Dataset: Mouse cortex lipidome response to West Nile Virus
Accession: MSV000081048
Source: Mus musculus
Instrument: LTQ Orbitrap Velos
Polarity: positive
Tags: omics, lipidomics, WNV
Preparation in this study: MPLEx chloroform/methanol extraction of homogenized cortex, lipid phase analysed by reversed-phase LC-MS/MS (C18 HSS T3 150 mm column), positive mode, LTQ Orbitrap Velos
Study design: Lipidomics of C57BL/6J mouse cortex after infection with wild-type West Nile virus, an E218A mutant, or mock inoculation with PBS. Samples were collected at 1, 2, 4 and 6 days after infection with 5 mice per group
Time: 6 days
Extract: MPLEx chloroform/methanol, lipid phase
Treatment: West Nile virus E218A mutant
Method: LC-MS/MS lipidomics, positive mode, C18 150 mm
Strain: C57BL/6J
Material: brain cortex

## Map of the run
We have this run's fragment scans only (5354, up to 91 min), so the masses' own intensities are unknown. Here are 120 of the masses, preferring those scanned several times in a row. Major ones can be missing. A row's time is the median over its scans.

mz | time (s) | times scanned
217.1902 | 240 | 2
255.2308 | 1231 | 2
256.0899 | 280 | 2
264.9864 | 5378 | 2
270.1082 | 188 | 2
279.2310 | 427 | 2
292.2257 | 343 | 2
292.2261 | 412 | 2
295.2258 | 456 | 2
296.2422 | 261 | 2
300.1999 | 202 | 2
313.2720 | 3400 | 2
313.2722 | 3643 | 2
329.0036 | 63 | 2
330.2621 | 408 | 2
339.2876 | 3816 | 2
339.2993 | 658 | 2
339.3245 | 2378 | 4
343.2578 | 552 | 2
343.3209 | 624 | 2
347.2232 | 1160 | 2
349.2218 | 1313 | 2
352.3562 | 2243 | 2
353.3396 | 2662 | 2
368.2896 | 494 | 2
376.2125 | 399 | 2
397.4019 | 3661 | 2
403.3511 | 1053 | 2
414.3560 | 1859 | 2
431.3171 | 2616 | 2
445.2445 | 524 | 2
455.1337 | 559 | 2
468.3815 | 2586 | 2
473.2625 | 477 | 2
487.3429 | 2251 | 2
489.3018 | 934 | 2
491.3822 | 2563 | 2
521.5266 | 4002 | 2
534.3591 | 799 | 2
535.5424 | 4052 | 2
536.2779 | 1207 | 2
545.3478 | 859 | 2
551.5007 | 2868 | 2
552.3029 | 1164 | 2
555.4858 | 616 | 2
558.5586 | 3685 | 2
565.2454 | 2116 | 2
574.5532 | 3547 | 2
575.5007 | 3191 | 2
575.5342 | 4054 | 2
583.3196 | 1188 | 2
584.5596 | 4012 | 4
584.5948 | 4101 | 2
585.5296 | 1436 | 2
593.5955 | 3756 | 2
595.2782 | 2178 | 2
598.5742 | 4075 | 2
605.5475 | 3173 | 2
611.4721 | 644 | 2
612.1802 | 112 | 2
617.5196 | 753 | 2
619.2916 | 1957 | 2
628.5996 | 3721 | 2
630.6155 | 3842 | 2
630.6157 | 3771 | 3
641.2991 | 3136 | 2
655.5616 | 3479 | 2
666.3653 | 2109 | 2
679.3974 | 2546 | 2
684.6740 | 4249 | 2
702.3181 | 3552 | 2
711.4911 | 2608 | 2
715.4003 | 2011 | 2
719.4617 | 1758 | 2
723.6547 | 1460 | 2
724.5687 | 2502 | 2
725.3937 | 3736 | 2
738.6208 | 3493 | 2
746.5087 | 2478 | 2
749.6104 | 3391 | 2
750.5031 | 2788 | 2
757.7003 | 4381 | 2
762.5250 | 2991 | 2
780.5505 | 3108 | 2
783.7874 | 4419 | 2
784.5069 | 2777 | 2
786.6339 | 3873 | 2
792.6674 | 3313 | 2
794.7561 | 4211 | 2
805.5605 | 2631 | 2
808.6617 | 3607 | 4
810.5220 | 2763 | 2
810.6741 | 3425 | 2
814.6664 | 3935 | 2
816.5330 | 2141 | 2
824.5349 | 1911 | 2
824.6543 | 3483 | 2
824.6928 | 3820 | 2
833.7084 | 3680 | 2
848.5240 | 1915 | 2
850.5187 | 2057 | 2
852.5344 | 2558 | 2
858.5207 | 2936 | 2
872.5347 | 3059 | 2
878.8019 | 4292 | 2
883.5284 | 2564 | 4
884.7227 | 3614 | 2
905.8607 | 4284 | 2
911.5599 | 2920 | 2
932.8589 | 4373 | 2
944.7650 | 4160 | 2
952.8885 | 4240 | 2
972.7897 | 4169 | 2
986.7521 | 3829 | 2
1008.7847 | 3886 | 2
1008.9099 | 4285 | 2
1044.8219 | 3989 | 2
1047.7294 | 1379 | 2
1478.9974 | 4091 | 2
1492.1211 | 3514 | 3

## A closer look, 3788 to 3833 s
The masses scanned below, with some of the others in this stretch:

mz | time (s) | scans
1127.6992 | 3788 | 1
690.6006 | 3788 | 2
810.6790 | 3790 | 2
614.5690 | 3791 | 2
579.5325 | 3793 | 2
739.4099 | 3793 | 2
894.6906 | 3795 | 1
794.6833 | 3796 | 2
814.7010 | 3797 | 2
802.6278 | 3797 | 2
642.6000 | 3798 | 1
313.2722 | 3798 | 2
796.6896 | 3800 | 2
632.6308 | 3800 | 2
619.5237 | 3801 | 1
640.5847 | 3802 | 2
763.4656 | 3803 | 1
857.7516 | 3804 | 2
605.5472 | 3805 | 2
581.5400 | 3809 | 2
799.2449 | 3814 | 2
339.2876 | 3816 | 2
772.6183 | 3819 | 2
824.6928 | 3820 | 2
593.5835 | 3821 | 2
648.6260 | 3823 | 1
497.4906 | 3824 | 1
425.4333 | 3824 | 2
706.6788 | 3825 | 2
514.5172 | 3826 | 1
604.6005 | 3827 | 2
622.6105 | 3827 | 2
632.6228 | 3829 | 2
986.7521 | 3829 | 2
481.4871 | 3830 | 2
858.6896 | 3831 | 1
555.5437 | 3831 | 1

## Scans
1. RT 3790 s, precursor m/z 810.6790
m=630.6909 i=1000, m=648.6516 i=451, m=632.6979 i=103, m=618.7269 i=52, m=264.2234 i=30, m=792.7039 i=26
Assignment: Ion C48H92NO8+, likely [M+H]+ of C48H91NO8; structure open. This scan alone may not settle the call.
Annotated peaks: 630.6909 C44H88N+

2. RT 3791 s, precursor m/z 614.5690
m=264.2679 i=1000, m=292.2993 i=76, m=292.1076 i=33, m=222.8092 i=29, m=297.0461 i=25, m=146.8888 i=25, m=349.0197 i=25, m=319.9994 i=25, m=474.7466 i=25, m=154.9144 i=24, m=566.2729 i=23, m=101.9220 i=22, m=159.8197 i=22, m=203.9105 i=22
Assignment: Ion formula probably C37H76NO5+.
Annotated peaks: 264.2679 C18H34N+ | 292.2993 C20H38N+

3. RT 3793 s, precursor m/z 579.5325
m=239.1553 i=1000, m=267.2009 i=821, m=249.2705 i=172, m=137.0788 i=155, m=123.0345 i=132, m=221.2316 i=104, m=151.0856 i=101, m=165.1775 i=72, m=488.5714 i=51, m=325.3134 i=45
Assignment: Composition C37H71O4+; not identified further. This scan alone may not settle the call.

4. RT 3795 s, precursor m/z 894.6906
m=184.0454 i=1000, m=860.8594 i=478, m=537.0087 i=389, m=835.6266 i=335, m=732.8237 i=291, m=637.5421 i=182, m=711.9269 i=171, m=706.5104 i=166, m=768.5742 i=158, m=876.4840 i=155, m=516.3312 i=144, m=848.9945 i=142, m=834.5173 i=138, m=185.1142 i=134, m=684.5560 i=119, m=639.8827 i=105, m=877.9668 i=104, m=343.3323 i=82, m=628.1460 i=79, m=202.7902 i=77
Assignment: Composition C52H97NO8P+; not identified further. This scan alone may not settle the call.

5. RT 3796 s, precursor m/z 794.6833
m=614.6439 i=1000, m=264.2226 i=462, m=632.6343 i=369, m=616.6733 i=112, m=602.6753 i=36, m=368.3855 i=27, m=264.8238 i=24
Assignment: Ion formula probably C48H92NO7+.

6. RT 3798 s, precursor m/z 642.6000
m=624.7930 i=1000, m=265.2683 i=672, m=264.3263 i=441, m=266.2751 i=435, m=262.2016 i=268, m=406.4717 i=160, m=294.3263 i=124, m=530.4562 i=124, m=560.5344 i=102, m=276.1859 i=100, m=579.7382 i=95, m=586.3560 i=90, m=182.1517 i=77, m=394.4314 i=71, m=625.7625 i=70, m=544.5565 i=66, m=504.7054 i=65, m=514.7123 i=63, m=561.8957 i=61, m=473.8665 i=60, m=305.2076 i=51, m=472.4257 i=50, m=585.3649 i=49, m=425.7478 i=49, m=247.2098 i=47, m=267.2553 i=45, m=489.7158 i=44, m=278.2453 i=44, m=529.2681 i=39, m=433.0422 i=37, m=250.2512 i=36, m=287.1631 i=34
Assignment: Ion formula probably C39H80NO5+.

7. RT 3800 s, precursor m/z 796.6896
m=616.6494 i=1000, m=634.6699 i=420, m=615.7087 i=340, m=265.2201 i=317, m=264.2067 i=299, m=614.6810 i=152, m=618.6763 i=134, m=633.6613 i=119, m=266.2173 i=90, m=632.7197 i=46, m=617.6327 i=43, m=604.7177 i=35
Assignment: Ion formula probably C48H92NO7+. The selected precursor is its M+2 isotope peak.

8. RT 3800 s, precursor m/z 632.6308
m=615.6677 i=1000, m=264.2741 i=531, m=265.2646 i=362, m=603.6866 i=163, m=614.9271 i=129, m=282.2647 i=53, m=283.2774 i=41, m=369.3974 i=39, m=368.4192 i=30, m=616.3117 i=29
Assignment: Ion formula probably C42H82NO2+. Some main peaks are unassigned, so the spectrum may be mixed.

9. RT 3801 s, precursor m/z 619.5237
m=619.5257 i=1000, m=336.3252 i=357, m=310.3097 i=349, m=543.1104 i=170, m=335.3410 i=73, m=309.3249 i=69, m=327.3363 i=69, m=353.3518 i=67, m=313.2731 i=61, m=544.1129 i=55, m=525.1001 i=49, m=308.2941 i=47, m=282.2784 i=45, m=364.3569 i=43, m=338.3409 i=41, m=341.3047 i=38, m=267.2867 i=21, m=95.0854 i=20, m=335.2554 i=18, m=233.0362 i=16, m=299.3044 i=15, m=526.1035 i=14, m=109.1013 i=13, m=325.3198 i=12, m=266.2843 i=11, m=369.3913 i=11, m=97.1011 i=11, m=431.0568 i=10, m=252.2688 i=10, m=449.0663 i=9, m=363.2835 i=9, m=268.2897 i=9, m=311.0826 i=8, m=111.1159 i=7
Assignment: Ion formula probably C37H72NaO5+. This scan alone may not settle the call.

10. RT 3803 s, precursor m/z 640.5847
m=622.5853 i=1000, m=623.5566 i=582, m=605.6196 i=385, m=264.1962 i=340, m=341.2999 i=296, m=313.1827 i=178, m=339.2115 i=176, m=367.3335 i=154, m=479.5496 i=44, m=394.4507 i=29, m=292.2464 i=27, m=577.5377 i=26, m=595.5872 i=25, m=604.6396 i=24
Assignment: Ion formula probably C39H78NO5+. Some main peaks are unassigned, so the spectrum may be mixed.

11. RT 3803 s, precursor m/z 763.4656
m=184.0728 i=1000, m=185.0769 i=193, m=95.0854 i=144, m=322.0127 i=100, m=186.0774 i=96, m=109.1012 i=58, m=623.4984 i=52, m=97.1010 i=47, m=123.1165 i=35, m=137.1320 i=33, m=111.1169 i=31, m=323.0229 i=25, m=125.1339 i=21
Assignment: Small ions: 109.1012 C8H13+, 95.0854 C7H11+.

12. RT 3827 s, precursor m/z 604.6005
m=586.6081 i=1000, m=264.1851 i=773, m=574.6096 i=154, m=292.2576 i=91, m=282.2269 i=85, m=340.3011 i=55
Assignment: Composition C40H78NO2+; not identified further. This scan alone may not settle the call. Some main peaks are unassigned, so the spectrum may be mixed.

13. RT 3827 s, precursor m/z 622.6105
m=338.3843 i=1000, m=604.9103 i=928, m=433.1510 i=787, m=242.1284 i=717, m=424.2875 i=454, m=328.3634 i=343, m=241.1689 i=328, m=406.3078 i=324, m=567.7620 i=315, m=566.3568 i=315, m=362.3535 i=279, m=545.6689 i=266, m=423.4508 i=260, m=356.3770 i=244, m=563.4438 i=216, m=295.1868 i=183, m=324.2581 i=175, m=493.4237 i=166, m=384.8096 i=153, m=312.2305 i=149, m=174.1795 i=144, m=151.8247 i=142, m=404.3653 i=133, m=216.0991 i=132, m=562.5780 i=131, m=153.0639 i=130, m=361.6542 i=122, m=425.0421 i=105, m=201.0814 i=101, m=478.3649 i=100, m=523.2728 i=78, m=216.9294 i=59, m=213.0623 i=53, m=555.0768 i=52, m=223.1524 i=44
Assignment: Ion formula probably C40H80NO3+. Some main peaks are unassigned, so the spectrum may be mixed.

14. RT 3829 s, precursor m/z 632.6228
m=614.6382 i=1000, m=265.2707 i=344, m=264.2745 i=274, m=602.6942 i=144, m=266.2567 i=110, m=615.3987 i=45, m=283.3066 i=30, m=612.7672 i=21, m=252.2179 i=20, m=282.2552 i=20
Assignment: Ion formula probably C42H80NO2+. The selected precursor is its M+2 isotope peak.

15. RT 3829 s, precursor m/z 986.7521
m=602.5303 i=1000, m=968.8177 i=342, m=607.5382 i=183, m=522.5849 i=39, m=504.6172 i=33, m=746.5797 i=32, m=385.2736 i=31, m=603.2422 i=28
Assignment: Ion C59H105NO8P+, likely [M+H]+ of C59H104NO8P; structure open. Class: Glycerophospholipids.
Annotated peaks: 602.5303 C42H68NO+

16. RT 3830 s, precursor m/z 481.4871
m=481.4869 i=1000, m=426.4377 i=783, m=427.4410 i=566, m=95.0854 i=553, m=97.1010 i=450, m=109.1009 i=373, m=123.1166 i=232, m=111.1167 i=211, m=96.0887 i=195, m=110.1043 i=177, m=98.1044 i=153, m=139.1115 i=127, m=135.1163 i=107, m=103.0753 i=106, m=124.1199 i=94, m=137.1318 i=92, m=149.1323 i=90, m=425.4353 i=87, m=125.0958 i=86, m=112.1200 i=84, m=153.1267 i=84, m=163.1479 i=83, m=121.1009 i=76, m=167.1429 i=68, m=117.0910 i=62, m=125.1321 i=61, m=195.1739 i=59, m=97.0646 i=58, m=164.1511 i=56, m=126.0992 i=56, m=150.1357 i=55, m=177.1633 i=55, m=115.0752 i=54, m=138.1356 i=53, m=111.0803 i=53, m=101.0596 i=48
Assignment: Small ions: 167.1429 C11H19O+, 163.1479 C12H19+, 149.1323 C11H17+, 139.1115 C9H15O+, 137.1318 C10H17+, 135.1163 C10H15+, 125.1321 C9H17+, 125.0958 C8H13O+, 123.1166 C9H15+, 121.1009 C9H13+, 117.0910 C6H13O2+, 115.0752 C6H11O2+, 111.1167 C8H15+, 111.0803 C7H11O+, 109.1009 C8H13+, 103.0753 C5H11O2+, 101.0596 C5H9O2+, 97.1010 C7H13+, 97.0646 C6H9O+, 95.0854 C7H11+.

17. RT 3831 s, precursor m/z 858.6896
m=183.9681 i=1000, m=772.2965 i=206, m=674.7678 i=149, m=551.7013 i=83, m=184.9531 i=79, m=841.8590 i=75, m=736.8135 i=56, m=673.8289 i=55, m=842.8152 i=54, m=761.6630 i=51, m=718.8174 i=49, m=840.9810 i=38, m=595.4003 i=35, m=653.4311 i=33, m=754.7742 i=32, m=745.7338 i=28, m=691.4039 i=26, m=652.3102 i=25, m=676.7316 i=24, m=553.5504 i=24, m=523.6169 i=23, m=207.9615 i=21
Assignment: Ion formula probably C49H97NO8P+. This scan alone may not settle the call. Some main peaks are unassigned, so the spectrum may be mixed.

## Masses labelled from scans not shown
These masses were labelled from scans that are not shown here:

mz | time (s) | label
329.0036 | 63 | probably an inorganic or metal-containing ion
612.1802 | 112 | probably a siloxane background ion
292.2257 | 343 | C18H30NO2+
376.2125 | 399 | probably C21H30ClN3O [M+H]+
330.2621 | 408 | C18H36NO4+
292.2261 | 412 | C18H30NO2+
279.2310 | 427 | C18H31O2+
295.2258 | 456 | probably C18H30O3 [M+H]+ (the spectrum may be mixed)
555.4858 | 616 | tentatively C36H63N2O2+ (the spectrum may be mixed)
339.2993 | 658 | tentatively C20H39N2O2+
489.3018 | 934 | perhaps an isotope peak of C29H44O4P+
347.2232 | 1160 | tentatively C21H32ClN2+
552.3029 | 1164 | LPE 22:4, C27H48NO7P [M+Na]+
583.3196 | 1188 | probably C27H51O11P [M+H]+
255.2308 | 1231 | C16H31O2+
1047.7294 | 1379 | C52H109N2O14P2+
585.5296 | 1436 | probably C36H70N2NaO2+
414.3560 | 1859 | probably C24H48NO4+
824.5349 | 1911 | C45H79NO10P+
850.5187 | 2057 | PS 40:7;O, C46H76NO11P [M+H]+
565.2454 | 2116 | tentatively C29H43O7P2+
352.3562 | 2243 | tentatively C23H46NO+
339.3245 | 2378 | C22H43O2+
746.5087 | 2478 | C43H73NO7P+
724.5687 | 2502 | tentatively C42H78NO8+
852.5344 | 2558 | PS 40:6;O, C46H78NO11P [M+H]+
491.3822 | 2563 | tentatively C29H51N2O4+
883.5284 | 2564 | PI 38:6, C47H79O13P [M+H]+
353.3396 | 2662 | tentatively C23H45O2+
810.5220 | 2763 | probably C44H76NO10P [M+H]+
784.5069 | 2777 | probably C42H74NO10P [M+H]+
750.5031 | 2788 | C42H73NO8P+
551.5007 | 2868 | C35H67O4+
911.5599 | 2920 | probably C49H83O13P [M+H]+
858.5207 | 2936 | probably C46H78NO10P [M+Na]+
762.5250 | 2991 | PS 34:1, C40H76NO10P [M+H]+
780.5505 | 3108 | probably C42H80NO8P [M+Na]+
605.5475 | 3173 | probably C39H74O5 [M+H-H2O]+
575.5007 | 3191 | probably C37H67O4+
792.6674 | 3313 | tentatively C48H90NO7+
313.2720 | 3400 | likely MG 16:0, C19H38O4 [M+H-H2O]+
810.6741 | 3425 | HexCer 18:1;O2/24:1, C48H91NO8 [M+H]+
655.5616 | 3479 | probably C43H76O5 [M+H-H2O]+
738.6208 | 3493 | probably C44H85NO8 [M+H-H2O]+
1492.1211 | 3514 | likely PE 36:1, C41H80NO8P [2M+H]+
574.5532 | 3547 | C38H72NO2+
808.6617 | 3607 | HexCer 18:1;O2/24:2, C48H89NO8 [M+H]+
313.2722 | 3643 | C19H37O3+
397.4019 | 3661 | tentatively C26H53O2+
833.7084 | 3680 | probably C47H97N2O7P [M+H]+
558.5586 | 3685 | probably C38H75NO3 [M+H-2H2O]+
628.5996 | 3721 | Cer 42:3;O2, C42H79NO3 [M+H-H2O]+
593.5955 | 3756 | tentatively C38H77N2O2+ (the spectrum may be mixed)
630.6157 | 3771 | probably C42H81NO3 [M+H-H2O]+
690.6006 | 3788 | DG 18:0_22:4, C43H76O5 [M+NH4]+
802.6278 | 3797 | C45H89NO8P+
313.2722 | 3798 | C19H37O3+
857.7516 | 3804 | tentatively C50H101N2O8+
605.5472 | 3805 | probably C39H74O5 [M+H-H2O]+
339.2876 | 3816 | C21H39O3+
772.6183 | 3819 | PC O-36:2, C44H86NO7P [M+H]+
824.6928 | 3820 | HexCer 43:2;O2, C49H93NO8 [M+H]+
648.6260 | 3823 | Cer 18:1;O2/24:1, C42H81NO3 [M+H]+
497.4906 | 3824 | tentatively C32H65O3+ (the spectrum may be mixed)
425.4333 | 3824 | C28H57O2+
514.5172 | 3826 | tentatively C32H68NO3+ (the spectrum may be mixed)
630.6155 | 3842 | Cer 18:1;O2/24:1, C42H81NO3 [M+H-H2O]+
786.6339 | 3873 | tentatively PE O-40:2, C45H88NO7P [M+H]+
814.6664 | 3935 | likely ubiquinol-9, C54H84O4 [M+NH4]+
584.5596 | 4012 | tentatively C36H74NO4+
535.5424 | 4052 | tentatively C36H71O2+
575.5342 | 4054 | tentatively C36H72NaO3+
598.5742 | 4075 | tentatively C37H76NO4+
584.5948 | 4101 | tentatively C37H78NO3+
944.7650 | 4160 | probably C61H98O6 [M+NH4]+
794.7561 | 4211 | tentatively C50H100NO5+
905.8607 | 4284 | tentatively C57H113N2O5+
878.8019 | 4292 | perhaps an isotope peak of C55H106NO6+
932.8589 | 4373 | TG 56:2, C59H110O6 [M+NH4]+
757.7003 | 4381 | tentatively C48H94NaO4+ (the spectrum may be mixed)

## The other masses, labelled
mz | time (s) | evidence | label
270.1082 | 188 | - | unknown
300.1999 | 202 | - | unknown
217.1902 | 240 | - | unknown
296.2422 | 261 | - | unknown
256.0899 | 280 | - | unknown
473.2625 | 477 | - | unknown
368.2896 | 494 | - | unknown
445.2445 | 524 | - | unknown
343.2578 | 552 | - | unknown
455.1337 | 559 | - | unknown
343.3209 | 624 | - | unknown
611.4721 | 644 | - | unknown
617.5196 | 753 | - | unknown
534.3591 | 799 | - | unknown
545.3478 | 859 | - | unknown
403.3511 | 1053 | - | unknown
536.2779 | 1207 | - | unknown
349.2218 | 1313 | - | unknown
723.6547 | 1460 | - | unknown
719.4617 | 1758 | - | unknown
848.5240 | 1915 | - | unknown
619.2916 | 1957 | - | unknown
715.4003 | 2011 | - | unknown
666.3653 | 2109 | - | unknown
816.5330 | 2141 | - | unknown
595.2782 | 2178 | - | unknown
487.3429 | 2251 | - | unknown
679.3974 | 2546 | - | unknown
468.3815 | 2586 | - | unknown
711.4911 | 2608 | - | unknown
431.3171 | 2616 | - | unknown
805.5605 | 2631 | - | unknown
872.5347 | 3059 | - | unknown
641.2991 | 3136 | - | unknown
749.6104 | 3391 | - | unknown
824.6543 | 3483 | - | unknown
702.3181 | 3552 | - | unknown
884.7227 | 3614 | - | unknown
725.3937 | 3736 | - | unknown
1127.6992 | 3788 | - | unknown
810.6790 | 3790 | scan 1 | probably C48H91NO8 [M+H]+
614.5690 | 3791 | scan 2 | tentatively C37H76NO5+
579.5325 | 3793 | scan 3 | probably C37H71O4+
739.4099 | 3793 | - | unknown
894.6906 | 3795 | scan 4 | probably C52H97NO8P+
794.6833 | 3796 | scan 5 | tentatively C48H92NO7+
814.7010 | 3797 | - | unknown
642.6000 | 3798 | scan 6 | tentatively C39H80NO5+
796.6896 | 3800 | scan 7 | perhaps an isotope peak of C48H92NO7+
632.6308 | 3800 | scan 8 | tentatively C42H82NO2+ (the spectrum may be mixed)
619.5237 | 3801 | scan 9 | tentatively C37H72NaO5+
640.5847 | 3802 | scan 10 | tentatively C39H78NO5+ (the spectrum may be mixed)
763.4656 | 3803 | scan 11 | unknown
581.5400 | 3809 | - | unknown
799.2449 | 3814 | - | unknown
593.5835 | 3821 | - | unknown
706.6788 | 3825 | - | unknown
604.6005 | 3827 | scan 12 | probably C40H78NO2+ (the spectrum may be mixed)
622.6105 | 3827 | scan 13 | tentatively C40H80NO3+ (the spectrum may be mixed)
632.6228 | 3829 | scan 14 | perhaps an isotope peak of C42H80NO2+
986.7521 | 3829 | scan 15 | probably C59H104NO8P [M+H]+
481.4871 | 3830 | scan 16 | unknown
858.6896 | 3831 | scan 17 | tentatively C49H97NO8P+ (the spectrum may be mixed)
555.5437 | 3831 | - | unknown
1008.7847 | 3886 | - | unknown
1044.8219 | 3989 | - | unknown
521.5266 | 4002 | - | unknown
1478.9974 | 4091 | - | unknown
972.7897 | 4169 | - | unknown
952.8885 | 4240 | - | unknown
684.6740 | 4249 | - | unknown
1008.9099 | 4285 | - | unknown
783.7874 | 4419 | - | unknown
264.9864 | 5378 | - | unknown